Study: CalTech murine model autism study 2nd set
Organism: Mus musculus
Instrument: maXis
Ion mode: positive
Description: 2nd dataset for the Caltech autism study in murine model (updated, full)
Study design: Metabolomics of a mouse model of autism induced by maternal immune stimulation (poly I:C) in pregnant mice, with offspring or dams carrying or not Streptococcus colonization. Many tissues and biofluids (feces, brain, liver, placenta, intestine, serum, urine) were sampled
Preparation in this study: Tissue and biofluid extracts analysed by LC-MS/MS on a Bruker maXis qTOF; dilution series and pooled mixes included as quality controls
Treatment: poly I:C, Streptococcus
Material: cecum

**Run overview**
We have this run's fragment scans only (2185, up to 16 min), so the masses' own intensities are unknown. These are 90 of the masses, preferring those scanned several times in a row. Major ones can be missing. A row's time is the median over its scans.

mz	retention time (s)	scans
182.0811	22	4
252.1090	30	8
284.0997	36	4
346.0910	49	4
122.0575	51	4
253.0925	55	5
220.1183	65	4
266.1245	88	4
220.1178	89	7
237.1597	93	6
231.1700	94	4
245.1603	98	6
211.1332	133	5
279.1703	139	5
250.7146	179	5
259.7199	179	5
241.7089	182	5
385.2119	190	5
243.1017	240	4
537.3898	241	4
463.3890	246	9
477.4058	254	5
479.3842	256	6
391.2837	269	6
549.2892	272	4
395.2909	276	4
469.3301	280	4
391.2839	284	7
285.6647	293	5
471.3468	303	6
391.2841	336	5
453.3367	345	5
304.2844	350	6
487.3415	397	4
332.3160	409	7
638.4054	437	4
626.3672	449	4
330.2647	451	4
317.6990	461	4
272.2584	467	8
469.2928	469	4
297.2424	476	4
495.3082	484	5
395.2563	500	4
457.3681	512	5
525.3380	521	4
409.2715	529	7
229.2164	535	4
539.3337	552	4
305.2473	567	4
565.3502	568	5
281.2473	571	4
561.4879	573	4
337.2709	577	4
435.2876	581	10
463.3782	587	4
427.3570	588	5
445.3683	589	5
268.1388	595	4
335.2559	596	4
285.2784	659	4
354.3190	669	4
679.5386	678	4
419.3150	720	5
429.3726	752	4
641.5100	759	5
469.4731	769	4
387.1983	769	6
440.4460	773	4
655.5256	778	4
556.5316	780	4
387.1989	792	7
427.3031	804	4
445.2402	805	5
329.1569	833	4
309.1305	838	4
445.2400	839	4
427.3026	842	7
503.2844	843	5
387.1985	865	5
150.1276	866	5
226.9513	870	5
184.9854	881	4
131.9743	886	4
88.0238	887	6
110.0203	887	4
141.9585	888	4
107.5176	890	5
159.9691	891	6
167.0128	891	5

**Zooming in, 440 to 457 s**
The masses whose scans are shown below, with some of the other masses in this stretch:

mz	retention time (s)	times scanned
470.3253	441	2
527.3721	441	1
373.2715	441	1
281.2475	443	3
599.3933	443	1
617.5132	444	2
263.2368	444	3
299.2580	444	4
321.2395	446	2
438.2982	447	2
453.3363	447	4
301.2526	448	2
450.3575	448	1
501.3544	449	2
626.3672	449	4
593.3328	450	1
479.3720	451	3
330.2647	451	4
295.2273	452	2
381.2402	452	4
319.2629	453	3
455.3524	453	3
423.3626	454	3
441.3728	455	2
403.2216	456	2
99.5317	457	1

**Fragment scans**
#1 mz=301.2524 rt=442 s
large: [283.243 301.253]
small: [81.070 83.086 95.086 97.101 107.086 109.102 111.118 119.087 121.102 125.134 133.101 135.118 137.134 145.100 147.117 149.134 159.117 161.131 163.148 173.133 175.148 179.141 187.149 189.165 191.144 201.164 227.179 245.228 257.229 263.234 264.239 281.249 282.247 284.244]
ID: Ion formula C21H33O+; adduct and structure open.
Assigned peaks:
- 81.070 = C6H9+
- 83.086 = C6H11+
- 95.086 = C7H11+
- 97.101 = C7H13+
- 107.086 = C8H11+ loss of C13H22O
- 109.102 = C8H13+ loss of C13H20O
- 111.118 = C8H15+ loss of C13H18O
- 119.087 = C9H11+ loss of C12H22O
- 121.102 = C9H13+ loss of C12H20O
- 125.134 = C9H17+ loss of C12H16O
- 133.101 = C10H13+ loss of C11H20O
- 135.118 = C10H15+ loss of C11H18O
- 137.134 = C10H17+ loss of C11H16O
- 147.117 = C11H15+ loss of C10H18O
- 159.117 = C12H15+ loss of C9H18O
- 163.148 = C12H19+ loss of C9H14O
- 173.133 = C13H17+ loss of C8H16O
- 175.148 = C13H19+ loss of C8H14O
- 187.149 = C14H19+ loss of C7H14O
- 189.165 = C14H21+ loss of C7H12O
- 191.144 = C13H19O+ loss of C8H14
- 201.164 = C15H21+ loss of C6H12O
- 227.179 = C17H23+ loss of C4H10O
- 245.228 = C18H29+ loss of C3H4O
- 283.243 = C21H31+ loss of H2O
- 301.253 = C21H33O+ (precursor)

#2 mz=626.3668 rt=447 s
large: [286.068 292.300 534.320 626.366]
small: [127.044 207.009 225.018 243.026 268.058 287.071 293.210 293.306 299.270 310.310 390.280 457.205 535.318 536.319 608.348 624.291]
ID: Formula candidates: C34H53NNaO8+, score 0.09.

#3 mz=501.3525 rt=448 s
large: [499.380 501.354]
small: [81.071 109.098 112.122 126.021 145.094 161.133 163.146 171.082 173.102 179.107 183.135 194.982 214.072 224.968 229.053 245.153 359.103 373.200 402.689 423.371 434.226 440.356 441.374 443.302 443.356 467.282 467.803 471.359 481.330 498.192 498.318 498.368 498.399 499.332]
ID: Tentative composition C29H50NaO5+. Another ion of the same compound would help confirm this.

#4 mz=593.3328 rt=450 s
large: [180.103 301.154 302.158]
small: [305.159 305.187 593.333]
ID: Ion formula C33H45N4O6+; adduct and structure open.
Assigned peaks:
- 180.103 = C10H14NO2+
- 301.154 = C17H21N2O3+
- 305.187 = C17H25N2O3+
- 593.333 = C33H45N4O6+ (precursor)

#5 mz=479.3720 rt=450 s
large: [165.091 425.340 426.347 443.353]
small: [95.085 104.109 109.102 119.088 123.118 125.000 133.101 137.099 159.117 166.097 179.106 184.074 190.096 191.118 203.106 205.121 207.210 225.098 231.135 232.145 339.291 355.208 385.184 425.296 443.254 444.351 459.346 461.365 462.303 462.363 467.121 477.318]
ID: Ion formula C29H51O5+; adduct and structure open.
Assigned peaks:
- 95.085 = C7H11+
- 109.102 = C8H13+
- 133.101 = C10H13+
- 159.117 = C12H15+
- 165.091 = C10H13O2+
- 179.106 = C11H15O2+
- 203.106 = C13H15O2+
- 205.121 = C13H17O2+
- 207.210 = C15H27+
- 339.291 = C21H39O3+ loss of C8H12O2
- 425.340 = C29H45O2+ loss of 3 H2O
- 426.347 = C29H46O2+•
- 443.353 = C29H47O3+ loss of 2 H2O
- 461.365 = C29H49O4+ loss of H2O

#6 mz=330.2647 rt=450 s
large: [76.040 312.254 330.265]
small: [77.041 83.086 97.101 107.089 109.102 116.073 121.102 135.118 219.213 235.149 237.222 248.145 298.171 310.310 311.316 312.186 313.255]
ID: C18H35NO4, [M+H]+: 3-hydroxyhexadecanoyl glycine or an isomer (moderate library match). CCCCCCCCCCCCCC(O)CC(=O)NCC(=O)O Chain isomers are possible.
Assigned peaks:
- 76.040 = C2H6NO2+
- 83.086 = C6H11+
- 97.101 = C7H13+
- 109.102 = C8H13+
- 121.102 = C9H13+
- 135.118 = C10H15+
- 237.222 = C16H29O+ loss of C2H7NO3
- 312.254 = C18H34NO3+ loss of H2O
- 330.265 = C18H36NO4+ (precursor)

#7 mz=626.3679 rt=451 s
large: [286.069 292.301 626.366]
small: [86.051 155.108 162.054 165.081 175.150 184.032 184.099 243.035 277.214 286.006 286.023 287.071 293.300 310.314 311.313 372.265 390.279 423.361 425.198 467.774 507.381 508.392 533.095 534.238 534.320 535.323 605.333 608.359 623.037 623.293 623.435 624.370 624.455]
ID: Formula C29H56NO11P ([M+H]+), rings plus double bonds: 3. No structure assigned.
Assigned peaks:
- 155.108 = C9H15O2+
- 162.054 = C9H8NO2+
- 175.150 = C13H19+
- 286.069 = C8H17NO8P+
- 292.301 = C20H38N+
- 372.265 = C20H39NO3P+
- 390.279 = C20H41NO4P+
- 423.361 = C23H52O4P+
- 507.381 = C27H56O6P+ loss of C2HNO5
- 534.320 = C26H49NO8P+ loss of C3H8O3
- 608.359 = C29H55NO10P+ loss of H2O
- 626.366 = C29H57NO11P+ (precursor)

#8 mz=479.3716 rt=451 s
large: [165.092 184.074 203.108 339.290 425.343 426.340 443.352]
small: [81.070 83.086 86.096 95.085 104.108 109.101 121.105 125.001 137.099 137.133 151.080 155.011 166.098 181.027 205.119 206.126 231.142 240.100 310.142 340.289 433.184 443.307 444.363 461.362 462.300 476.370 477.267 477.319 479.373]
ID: Precursor loses H2O to 461.362, 2 H2O to 443.352. Small ions: 137.133 C10H17+, 109.101 C8H13+, 104.108 C5H14NO+, 95.085 C7H11+, 86.096 C5H12N+, 83.086 C6H11+, 81.070 C6H9+. Often a marker: 104.108 (choline); isomers are possible.

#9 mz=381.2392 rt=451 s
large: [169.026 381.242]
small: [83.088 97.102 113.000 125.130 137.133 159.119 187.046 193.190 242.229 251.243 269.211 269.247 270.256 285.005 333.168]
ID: Tentative composition C18H38O6P+. A better scan would help confirm this.
Assigned peaks:
- 97.102 = C7H13+
- 113.000 = CH6O4P+
- 137.133 = C10H17+
- 169.026 = C4H10O5P+
- 269.247 = C17H33O2+ loss of CH5O4P
- 381.242 = C18H38O6P+ (precursor)

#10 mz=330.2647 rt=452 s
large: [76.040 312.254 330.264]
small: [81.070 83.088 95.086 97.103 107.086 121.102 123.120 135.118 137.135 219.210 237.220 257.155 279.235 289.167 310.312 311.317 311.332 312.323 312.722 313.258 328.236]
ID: [M+H]+ of C18H35NO4; probably 3-hydroxyhexadecanoyl glycine, CCCCCCCCCCCCCC(O)CC(=O)NCC(=O)O or a near isomer.
Assigned peaks:
- 76.040 = C2H6NO2+
- 81.070 = C6H9+
- 95.086 = C7H11+
- 121.102 = C9H13+
- 219.210 = C16H27+
- 237.220 = C16H29O+ loss of C2H7NO3
- 312.254 = C18H34NO3+ loss of H2O
- 330.264 = C18H36NO4+ (precursor)

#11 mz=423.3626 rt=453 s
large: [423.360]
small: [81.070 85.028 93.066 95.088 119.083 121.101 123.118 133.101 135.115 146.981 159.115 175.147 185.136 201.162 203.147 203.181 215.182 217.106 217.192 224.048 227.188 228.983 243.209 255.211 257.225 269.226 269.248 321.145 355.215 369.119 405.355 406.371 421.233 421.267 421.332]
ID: Ion formula C30H47O+; adduct and structure open.

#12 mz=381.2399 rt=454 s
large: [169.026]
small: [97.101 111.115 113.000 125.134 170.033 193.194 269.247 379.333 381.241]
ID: Tentative composition C18H38O6P+. A better scan would help confirm this.
Assigned peaks:
- 97.101 = C7H13+
- 113.000 = CH6O4P+
- 125.134 = C9H17+
- 169.026 = C4H10O5P+
- 193.194 = C14H25+
- 269.247 = C17H33O2+ loss of CH5O4P
- 381.241 = C18H38O6P+ (precursor)

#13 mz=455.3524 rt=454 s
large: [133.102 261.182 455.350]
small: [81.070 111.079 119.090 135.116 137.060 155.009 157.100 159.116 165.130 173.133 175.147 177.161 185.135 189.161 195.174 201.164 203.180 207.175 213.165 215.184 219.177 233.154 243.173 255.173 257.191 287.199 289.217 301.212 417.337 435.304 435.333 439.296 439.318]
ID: Ion formula C30H47O3+; adduct and structure open.

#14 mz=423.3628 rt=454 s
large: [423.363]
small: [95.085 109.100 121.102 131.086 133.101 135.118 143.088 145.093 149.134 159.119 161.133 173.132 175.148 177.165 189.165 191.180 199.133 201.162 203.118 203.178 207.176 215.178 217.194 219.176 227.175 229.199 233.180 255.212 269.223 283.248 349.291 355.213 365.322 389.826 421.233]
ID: Ion formula C30H47O+; adduct and structure open.

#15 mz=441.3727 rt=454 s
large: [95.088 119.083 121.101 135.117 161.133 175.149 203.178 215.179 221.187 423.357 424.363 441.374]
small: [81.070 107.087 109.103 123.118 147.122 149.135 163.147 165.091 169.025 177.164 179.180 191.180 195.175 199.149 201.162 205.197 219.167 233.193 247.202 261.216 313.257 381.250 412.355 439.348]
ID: Ion formula C30H49O2+; adduct and structure open.

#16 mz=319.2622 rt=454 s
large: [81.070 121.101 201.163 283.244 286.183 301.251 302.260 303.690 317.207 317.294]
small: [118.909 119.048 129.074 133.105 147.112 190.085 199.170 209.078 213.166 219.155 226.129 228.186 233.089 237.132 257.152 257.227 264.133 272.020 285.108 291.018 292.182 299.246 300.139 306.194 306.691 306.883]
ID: Ion formula C21H35O2+; adduct and structure open. Some main peaks are unassigned, so the spectrum may be mixed.

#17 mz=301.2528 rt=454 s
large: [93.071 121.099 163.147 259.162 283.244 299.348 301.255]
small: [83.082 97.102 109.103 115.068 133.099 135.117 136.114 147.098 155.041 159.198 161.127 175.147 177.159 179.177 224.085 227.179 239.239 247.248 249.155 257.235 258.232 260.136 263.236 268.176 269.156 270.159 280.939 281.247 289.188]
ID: Tentative composition C21H33O+. Some main peaks are unassigned, so the spectrum may be mixed.

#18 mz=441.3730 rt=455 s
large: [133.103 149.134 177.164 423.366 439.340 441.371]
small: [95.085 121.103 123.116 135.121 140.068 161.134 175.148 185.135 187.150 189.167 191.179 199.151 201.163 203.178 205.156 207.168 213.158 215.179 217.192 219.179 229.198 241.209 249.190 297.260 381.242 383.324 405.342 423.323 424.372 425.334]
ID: Ion formula C30H49O2+; adduct and structure open.

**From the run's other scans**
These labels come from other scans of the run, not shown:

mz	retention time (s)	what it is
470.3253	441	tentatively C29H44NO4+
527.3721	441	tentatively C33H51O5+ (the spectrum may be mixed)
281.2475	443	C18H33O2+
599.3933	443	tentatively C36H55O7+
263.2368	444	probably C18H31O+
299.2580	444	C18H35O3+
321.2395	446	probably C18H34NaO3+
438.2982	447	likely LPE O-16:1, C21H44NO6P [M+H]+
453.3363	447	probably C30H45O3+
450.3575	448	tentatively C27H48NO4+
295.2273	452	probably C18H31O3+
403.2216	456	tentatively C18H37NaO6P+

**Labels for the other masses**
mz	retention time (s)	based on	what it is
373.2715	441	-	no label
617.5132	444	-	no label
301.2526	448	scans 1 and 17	C21H33O+
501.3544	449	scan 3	tentatively C29H50NaO5+
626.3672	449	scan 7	probably C29H56NO11P [M+H]+
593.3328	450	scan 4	C33H45N4O6+
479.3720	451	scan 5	C29H51O5+
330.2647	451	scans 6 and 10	likely 3-hydroxyhexadecanoyl glycine or an isomer, C18H35NO4 [M+H]+
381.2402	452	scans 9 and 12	tentatively C18H38O6P+
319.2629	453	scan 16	probably C21H35O2+ (the spectrum may be mixed)
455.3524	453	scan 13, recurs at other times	probably C30H47O3+ (perhaps background, or a peak's tail)
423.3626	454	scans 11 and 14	probably C30H47O+
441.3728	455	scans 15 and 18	probably C30H49O2+
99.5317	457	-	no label